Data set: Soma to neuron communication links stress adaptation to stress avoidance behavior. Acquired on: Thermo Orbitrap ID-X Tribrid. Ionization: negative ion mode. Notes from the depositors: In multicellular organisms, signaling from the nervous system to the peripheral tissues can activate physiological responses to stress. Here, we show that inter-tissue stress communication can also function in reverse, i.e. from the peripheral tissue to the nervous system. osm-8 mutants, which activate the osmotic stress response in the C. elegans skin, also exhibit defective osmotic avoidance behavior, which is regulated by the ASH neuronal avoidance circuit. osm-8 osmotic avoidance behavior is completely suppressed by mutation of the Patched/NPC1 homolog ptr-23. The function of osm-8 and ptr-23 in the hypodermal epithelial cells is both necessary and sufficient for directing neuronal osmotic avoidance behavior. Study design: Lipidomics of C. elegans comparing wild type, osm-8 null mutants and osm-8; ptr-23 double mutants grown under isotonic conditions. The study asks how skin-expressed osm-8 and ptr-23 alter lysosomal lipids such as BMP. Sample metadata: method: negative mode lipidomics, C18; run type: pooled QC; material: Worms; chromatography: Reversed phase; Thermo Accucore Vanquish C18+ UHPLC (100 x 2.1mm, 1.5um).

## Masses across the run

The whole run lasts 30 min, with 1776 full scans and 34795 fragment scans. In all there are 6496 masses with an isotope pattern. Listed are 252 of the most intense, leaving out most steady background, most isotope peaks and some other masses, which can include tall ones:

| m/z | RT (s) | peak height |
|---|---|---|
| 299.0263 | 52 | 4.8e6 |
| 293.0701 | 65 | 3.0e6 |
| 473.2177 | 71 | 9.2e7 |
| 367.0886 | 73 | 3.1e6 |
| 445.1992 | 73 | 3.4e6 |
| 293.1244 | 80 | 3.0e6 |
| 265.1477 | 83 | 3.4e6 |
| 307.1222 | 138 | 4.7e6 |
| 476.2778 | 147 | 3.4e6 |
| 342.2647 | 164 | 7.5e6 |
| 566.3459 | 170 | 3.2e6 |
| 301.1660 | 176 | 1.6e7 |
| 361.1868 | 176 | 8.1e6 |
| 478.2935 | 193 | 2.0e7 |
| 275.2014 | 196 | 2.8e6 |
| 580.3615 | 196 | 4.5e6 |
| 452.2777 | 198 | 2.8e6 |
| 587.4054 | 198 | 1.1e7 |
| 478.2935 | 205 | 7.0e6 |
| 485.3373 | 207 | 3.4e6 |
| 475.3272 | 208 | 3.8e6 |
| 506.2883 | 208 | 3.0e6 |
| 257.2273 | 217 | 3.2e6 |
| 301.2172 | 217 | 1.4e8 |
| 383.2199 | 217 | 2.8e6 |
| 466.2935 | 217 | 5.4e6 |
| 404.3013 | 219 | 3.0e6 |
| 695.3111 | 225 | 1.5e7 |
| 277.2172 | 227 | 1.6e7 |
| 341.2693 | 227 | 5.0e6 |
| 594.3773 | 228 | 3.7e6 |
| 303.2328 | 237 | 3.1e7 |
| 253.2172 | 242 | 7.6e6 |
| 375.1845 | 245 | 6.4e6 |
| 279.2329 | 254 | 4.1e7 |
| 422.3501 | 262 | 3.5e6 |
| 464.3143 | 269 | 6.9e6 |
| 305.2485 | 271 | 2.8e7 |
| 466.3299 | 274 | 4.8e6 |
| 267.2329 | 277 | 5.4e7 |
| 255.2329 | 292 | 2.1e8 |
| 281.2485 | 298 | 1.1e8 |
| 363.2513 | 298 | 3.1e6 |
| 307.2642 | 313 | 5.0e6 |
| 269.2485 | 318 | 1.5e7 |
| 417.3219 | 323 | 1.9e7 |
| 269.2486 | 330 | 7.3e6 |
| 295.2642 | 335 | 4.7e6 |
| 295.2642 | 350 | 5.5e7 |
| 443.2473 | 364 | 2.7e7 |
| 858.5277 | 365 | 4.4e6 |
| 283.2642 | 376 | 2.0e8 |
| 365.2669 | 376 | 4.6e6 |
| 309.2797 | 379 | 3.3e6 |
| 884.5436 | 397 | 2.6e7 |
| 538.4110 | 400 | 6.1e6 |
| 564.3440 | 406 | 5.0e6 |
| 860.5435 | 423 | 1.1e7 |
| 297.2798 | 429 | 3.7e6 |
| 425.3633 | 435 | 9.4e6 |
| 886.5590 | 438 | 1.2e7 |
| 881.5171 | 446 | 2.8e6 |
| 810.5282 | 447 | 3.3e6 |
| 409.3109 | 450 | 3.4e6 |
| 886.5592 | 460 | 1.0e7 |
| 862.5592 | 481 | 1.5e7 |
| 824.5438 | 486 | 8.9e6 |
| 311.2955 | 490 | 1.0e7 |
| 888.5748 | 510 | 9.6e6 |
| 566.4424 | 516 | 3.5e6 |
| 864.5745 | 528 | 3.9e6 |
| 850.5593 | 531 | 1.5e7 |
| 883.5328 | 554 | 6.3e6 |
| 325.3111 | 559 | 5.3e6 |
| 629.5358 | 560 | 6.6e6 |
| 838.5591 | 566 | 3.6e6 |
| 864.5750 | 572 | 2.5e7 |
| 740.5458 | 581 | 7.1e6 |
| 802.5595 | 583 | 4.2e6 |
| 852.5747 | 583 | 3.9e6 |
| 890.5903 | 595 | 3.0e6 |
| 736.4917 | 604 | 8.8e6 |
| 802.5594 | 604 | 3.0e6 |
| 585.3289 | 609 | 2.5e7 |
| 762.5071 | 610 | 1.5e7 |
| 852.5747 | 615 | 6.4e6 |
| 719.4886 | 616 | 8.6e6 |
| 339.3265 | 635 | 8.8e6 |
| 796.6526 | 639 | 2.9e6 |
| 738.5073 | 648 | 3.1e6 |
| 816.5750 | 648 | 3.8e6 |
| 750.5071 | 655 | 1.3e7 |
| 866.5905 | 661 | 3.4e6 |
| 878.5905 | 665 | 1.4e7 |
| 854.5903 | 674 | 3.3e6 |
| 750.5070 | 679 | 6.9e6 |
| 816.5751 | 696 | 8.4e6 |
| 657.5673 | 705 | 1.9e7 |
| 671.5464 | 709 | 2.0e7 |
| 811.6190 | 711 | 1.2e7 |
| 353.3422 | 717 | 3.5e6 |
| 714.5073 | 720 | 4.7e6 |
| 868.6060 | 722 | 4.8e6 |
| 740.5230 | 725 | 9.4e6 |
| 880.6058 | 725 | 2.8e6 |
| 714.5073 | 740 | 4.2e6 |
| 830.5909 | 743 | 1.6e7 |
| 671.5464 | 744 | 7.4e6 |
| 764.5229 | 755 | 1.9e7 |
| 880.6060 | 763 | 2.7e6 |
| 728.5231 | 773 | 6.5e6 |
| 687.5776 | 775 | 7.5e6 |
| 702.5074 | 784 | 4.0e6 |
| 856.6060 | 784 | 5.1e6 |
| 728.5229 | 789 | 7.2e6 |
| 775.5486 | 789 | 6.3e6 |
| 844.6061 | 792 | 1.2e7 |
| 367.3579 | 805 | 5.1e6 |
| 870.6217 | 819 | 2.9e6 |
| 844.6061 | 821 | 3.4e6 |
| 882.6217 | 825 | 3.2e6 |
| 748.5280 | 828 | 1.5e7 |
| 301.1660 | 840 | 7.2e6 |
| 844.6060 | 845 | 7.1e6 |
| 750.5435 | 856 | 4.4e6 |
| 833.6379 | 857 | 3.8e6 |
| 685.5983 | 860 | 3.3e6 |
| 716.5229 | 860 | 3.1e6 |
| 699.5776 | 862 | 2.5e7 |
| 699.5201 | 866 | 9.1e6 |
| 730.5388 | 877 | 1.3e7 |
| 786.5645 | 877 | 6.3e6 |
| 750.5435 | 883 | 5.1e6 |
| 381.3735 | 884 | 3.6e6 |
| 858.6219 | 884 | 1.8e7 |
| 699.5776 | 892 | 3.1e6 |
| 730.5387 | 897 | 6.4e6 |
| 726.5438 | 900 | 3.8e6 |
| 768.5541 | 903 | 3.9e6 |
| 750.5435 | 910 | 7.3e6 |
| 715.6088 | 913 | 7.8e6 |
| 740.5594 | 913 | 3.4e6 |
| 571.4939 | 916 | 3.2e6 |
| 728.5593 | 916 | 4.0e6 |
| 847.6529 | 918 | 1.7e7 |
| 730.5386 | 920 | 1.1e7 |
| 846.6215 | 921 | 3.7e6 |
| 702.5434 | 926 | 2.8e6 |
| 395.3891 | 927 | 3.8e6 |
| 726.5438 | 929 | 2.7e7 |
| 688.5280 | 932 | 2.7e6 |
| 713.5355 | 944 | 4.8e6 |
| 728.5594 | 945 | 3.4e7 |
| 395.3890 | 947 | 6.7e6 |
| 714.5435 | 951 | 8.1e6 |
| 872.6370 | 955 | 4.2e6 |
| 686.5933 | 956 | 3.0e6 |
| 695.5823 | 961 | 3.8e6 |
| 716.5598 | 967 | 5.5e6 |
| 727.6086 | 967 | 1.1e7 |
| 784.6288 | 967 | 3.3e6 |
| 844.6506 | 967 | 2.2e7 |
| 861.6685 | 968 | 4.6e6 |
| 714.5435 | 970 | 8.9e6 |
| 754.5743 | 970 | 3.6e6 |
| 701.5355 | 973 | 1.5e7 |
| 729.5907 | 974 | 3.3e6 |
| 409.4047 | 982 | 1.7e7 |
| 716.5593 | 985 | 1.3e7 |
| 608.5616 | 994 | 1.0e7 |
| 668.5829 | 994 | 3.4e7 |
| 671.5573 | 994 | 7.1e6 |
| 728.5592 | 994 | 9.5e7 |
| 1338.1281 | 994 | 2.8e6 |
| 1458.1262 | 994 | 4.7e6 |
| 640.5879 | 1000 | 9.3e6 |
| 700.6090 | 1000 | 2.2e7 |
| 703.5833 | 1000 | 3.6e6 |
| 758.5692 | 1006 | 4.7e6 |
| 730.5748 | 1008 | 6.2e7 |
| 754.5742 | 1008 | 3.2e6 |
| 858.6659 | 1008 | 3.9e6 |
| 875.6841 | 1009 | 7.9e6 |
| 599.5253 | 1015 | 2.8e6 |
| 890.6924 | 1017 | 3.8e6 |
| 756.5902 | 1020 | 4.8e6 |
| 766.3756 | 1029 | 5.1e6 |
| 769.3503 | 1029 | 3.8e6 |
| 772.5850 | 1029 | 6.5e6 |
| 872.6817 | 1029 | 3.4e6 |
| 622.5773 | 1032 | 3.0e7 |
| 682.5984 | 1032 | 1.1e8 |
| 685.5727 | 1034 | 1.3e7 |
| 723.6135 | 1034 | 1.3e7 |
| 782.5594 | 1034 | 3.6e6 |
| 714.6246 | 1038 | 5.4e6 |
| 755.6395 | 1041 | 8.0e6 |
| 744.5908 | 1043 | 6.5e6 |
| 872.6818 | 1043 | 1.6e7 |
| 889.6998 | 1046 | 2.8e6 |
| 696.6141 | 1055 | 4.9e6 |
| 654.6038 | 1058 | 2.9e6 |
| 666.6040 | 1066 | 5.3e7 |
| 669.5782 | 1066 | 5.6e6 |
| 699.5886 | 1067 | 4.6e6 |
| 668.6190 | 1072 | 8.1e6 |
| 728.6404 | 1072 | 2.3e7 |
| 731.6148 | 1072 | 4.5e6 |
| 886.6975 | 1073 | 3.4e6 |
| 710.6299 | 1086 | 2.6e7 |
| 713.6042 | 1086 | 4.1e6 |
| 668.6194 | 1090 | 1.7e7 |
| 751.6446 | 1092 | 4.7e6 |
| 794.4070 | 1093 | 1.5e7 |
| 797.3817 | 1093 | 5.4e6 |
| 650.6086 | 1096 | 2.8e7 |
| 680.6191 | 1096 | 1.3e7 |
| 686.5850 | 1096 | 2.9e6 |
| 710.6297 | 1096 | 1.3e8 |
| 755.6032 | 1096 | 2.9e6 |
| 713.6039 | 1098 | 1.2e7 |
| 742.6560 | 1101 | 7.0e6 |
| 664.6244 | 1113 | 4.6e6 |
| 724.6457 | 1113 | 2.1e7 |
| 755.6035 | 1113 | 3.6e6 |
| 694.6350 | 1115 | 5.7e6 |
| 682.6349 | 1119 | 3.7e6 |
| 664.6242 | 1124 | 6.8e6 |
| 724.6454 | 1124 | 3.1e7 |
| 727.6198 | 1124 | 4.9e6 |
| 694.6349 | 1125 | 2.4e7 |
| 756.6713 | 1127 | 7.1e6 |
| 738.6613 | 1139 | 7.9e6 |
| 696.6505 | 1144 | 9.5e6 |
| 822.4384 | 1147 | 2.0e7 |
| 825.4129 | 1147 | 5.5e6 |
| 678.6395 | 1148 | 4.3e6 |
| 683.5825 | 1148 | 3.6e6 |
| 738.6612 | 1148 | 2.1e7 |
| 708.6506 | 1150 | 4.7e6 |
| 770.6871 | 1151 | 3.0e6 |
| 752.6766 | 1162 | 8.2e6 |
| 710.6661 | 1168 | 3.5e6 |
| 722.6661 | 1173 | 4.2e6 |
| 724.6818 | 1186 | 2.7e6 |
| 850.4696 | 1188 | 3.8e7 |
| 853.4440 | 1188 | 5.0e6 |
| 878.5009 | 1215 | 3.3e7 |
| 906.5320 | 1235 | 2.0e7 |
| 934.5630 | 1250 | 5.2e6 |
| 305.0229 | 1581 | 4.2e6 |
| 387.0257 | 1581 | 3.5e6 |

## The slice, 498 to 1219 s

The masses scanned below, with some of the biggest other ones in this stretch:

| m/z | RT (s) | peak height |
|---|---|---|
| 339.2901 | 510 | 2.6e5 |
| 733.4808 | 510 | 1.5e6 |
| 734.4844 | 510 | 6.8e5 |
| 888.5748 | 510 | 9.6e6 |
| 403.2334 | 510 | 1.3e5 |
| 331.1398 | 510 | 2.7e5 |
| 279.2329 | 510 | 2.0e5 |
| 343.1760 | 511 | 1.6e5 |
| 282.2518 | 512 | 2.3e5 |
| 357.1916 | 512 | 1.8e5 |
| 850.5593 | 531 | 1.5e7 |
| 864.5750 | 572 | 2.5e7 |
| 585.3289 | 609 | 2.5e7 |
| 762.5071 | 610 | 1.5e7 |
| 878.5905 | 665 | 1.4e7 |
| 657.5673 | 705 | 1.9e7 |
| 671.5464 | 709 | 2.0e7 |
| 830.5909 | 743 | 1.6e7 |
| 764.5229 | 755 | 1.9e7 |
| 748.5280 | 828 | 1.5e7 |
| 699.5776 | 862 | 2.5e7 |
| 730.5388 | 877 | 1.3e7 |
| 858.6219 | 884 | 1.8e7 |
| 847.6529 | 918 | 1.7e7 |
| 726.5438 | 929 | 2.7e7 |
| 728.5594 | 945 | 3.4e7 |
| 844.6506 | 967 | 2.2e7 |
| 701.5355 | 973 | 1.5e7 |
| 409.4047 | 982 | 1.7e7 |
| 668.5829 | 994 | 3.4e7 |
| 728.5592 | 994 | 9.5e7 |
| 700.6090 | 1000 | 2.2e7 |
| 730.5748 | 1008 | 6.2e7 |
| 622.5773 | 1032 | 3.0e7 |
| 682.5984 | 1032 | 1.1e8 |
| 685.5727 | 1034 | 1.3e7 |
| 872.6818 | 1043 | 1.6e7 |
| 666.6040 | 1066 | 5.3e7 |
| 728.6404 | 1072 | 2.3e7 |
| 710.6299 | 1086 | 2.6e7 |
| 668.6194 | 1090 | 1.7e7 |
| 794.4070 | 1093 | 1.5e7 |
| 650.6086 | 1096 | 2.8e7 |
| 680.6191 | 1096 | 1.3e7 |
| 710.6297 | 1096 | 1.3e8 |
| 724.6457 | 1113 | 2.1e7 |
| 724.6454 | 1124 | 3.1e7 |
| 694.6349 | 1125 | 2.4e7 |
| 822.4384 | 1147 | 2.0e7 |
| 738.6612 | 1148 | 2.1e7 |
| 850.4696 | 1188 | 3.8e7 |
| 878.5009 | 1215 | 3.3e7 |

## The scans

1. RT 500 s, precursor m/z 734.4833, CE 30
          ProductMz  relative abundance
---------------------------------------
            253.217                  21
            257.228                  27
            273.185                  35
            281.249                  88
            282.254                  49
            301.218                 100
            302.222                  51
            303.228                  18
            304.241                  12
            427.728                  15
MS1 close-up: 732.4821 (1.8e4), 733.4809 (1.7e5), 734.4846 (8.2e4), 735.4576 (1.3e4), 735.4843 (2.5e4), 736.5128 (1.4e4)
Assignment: Likely formula C42H71O8P ([M-H]-, ion C42H70O8P-). Class: Glycerophospholipids. What was isolated is the M+1 isotope of that ion.

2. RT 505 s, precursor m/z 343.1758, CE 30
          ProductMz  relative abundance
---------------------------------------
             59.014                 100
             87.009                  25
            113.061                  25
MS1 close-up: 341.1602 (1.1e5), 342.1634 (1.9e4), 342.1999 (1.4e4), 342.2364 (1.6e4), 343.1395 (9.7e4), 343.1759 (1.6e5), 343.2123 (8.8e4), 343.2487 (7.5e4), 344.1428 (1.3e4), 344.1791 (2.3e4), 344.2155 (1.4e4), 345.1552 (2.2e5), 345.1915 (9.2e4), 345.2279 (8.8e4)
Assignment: The ion is C17H27O7-.
Peak formulas, by exact mass: 113.061 = C6H9O2-; 87.009 = C3H3O3-; 59.014 = C2H3O2-

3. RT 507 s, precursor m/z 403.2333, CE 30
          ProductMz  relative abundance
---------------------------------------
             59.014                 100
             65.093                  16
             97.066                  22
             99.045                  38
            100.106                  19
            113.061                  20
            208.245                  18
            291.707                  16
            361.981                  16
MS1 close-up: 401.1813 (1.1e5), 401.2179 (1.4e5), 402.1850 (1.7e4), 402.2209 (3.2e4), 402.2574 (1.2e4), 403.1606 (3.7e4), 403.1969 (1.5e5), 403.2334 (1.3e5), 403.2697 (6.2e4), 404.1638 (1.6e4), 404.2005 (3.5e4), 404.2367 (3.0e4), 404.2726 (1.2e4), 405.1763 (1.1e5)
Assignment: The ion is C20H35O8-.
Peak formulas, by exact mass: 113.061 = C6H9O2-; 99.045 = C5H7O2-; 97.066 = C6H9O-; 59.014 = C2H3O2-

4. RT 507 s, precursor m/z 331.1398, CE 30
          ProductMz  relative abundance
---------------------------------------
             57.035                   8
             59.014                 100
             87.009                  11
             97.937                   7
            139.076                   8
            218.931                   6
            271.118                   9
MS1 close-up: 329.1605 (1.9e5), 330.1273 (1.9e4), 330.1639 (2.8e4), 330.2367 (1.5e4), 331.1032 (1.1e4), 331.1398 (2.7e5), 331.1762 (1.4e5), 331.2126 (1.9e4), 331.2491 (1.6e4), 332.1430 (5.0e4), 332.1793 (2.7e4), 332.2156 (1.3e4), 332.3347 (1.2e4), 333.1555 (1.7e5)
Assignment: The ion is C15H23O8-.
Peak formulas, by exact mass: 271.118 = C13H19O6- (loss of C2H4O2); 139.076 = C8H11O2- (loss of C7H12O6); 87.009 = C3H3O3-; 59.014 = C2H3O2-; 57.035 = C3H5O-

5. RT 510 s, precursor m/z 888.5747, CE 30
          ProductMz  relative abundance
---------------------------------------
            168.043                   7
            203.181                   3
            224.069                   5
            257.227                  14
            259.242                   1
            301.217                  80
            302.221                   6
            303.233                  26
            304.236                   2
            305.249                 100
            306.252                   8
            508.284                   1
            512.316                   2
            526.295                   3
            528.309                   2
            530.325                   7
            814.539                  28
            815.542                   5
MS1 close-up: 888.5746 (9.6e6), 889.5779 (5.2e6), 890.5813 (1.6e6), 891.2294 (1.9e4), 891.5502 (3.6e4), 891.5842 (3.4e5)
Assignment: PC 20:3_20:5, C48H80NO8P, [M+CH3COO]-; phosphatidylcholine by its class-specific fragments.
Peak formulas, by exact mass: 814.539 = C47H77NO8P- (loss of C3H6O2); 530.325 = C27H49NO7P-; 305.249 = C20H33O2-; 303.233 = C20H31O2-; 301.217 = C20H29O2-; 257.227 = C19H29-; 224.069 = C7H15NO5P-; 168.043 = C4H11NO4P-

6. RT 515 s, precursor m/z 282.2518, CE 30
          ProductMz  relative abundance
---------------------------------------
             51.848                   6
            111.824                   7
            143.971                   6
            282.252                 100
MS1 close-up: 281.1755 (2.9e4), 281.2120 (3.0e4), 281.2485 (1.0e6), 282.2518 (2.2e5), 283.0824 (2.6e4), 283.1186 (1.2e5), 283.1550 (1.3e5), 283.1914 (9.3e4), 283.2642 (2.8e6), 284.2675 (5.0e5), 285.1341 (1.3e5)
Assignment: Tentative composition C18H33O2-. What was isolated is the M+1 isotope of that ion.

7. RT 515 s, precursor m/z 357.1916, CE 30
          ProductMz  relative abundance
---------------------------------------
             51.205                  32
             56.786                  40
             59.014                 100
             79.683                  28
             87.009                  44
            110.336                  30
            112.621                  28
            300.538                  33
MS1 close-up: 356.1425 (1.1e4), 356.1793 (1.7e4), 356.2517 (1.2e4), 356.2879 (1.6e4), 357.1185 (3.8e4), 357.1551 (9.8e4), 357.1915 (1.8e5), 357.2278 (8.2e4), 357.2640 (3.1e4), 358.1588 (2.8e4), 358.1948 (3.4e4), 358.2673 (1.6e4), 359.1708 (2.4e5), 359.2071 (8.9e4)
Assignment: The ion is C18H29O7-. Much of the strong signal is not assigned to this ion. The spectrum may be mixed.

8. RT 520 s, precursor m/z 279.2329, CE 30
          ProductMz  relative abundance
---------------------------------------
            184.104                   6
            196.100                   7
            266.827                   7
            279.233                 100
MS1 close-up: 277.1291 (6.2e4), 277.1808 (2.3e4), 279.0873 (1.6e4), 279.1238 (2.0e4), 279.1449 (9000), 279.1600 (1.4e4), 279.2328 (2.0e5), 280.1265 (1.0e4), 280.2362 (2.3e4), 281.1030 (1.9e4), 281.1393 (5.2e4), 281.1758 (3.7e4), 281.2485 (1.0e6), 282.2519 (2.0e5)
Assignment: The ion is C18H31O2-. May be an in-source fragment.

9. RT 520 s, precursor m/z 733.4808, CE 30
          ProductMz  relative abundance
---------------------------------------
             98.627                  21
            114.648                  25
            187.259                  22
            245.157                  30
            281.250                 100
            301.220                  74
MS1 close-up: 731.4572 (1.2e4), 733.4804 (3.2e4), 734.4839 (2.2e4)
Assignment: Tentative composition C42H70O8P-. This scan alone may not settle the call.

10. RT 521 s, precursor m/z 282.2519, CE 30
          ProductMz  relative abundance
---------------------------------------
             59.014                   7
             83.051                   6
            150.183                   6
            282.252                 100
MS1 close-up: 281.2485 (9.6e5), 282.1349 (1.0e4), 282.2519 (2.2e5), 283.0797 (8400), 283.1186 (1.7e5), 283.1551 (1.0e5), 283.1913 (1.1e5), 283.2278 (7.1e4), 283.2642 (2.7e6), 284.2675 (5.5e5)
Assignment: Tentative composition C18H33O2-. What was isolated is the M+1 isotope of that ion.

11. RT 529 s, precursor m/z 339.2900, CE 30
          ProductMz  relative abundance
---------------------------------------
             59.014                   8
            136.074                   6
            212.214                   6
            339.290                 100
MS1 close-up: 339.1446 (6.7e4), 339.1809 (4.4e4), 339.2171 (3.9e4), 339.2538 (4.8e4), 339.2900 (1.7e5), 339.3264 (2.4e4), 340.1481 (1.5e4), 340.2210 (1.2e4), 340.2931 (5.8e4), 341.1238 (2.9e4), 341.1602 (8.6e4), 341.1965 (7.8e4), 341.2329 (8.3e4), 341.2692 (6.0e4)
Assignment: The ion is C21H39O3-.
Peak formulas, by exact mass: 339.290 = precursor; 59.014 = C2H3O2-

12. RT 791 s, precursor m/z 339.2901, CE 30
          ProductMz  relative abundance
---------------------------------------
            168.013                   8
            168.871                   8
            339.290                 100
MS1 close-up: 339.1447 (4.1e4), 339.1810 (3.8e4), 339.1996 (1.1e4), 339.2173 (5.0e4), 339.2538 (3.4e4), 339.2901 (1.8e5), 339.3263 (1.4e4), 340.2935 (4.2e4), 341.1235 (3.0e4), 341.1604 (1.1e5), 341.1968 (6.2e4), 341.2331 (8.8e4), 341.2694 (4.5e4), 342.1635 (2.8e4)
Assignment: Tentative composition C21H39O3-. This scan alone may not settle the call. The spectrum may be mixed.

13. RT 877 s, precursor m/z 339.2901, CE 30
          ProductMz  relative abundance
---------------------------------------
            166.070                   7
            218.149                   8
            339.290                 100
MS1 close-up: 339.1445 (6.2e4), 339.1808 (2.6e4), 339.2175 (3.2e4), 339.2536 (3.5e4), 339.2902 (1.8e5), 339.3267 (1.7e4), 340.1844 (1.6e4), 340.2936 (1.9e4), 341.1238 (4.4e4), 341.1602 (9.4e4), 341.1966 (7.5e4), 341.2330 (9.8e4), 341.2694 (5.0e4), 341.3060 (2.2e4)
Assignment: Tentative composition C21H39O3-. This scan alone may not settle the call.

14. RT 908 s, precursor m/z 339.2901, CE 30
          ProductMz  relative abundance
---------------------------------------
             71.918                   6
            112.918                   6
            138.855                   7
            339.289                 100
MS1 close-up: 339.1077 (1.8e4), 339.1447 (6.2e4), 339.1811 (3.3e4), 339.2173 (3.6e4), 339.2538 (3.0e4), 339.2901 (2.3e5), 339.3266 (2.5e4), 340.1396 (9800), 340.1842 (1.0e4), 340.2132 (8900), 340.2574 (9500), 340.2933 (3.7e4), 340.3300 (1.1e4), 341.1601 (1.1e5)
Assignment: Tentative composition C21H39O3-.

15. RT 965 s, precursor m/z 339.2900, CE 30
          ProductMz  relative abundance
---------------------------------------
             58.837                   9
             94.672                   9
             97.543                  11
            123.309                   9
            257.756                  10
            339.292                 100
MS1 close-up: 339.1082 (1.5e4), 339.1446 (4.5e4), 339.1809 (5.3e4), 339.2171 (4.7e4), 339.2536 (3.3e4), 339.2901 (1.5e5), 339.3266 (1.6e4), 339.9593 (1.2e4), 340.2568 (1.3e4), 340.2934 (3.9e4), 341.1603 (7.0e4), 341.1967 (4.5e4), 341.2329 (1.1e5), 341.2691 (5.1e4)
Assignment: The ion is C21H39O3-. This scan alone may not settle the call. The spectrum may be mixed.

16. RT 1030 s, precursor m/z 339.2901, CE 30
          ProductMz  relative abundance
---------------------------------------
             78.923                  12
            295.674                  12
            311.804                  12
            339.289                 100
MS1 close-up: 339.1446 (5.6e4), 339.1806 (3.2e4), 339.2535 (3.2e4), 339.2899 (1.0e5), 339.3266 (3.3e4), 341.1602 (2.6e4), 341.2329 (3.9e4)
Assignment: Tentative composition C21H39O3-. The spectrum may be mixed.

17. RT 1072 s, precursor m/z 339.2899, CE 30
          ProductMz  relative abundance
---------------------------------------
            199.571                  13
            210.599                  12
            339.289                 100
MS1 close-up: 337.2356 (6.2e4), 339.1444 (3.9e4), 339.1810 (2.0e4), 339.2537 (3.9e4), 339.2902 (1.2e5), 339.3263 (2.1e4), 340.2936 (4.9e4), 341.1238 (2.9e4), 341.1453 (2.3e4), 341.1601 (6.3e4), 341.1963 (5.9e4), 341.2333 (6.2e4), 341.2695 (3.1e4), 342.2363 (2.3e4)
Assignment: Tentative composition C21H39O3-. This scan alone may not settle the call.

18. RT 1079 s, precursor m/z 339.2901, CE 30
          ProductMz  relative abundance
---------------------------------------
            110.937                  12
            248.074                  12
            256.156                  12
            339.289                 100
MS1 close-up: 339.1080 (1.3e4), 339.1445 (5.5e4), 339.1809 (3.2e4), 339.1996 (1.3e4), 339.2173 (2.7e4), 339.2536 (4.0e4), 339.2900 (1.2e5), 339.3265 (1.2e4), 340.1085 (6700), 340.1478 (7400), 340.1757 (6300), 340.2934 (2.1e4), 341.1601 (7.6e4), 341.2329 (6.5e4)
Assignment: Tentative composition C21H39O3-. The spectrum may be mixed.

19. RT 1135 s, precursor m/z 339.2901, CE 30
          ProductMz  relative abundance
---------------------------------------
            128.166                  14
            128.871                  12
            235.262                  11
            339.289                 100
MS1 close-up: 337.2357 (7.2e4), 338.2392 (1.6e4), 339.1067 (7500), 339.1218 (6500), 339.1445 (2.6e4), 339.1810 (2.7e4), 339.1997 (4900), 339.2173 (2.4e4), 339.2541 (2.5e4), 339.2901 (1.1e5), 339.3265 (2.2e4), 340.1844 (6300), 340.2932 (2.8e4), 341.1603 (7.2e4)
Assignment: Tentative composition C21H39O3-. The spectrum may be mixed.

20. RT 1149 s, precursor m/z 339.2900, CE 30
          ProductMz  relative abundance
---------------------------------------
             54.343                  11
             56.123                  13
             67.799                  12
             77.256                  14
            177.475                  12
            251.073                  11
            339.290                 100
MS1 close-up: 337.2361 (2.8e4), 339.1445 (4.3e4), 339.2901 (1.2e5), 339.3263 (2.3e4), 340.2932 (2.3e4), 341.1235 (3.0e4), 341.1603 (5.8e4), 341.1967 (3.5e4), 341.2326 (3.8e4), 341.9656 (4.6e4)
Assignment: Tentative composition C21H39O3-. This scan alone may not settle the call.

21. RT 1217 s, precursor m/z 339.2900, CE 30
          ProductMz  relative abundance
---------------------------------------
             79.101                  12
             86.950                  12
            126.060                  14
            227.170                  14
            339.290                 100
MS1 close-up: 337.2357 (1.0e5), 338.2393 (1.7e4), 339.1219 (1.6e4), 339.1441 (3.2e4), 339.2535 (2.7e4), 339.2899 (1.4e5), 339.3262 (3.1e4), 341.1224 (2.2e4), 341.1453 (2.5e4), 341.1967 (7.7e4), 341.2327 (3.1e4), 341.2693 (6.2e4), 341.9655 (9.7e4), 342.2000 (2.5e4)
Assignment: Tentative composition C21H39O3-.

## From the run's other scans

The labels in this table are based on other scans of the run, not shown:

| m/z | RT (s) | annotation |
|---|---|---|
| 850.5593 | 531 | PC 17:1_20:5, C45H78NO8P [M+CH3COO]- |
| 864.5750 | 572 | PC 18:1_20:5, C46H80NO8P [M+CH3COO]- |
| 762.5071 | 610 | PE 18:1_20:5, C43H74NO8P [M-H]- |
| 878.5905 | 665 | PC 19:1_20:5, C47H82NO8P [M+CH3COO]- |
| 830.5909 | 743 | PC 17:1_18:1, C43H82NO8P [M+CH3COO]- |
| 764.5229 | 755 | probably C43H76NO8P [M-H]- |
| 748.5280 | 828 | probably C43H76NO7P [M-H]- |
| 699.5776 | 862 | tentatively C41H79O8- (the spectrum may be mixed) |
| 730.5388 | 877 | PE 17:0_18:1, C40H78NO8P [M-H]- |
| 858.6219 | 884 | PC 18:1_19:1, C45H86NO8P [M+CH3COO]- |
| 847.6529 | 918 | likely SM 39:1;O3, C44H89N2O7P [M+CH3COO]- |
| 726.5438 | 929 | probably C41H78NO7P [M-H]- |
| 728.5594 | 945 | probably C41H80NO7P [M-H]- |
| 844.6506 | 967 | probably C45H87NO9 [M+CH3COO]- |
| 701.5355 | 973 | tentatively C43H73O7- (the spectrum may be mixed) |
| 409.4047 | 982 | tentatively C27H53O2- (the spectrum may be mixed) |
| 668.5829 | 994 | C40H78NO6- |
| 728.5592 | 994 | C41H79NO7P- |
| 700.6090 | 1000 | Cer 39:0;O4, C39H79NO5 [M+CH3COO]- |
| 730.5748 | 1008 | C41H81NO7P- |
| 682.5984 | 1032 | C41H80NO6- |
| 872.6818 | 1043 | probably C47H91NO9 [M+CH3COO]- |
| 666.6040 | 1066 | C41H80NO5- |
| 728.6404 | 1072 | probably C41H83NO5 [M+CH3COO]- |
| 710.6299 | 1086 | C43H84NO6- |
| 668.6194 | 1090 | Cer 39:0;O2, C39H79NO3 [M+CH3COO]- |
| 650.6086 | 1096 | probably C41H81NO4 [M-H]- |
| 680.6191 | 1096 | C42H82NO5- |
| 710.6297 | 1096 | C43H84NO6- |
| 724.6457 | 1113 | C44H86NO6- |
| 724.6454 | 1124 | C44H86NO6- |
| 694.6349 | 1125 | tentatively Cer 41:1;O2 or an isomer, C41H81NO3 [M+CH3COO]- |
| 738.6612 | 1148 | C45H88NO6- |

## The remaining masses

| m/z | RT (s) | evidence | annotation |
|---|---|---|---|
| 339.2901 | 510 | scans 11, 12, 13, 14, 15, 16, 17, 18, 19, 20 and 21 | C21H39O3- |
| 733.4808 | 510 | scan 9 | tentatively C42H70O8P- |
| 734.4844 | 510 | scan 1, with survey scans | probably an isotope peak of 733.4808 |
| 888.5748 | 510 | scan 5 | PC 20:3_20:5, C48H80NO8P [M+CH3COO]- |
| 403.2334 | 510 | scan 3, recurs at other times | C20H35O8- (perhaps background, or a peak's tail) |
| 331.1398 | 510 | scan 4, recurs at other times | C15H23O8- (perhaps background, or a peak's tail) |
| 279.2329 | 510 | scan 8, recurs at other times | probably C18H31O2- (perhaps background, or a peak's tail) |
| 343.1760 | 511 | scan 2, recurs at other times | C17H27O7- (perhaps background, or a peak's tail) |
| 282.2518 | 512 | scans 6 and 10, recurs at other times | perhaps an isotope peak of C18H33O2- (perhaps background, or a peak's tail) |
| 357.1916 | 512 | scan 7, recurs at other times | probably C18H29O7- (the spectrum may be mixed) (perhaps background, or a peak's tail) |
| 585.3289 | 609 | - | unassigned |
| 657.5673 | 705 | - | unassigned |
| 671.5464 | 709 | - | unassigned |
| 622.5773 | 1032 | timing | probably [M-H]- of the molecule that gives 682.5984 (C39H77NO4) |
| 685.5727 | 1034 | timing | probably [M+NO3]- of the molecule that gives 682.5984 (C39H77NO4) |
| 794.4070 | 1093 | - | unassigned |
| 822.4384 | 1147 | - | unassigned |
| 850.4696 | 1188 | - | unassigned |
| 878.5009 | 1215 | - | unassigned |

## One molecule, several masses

- At 1032 s, 3 masses probably come from one molecule, C39H77NO4: 682.5984 [M+CH3COO]-, 622.5773 [M-H]- and 685.5727 [M+NO3]-.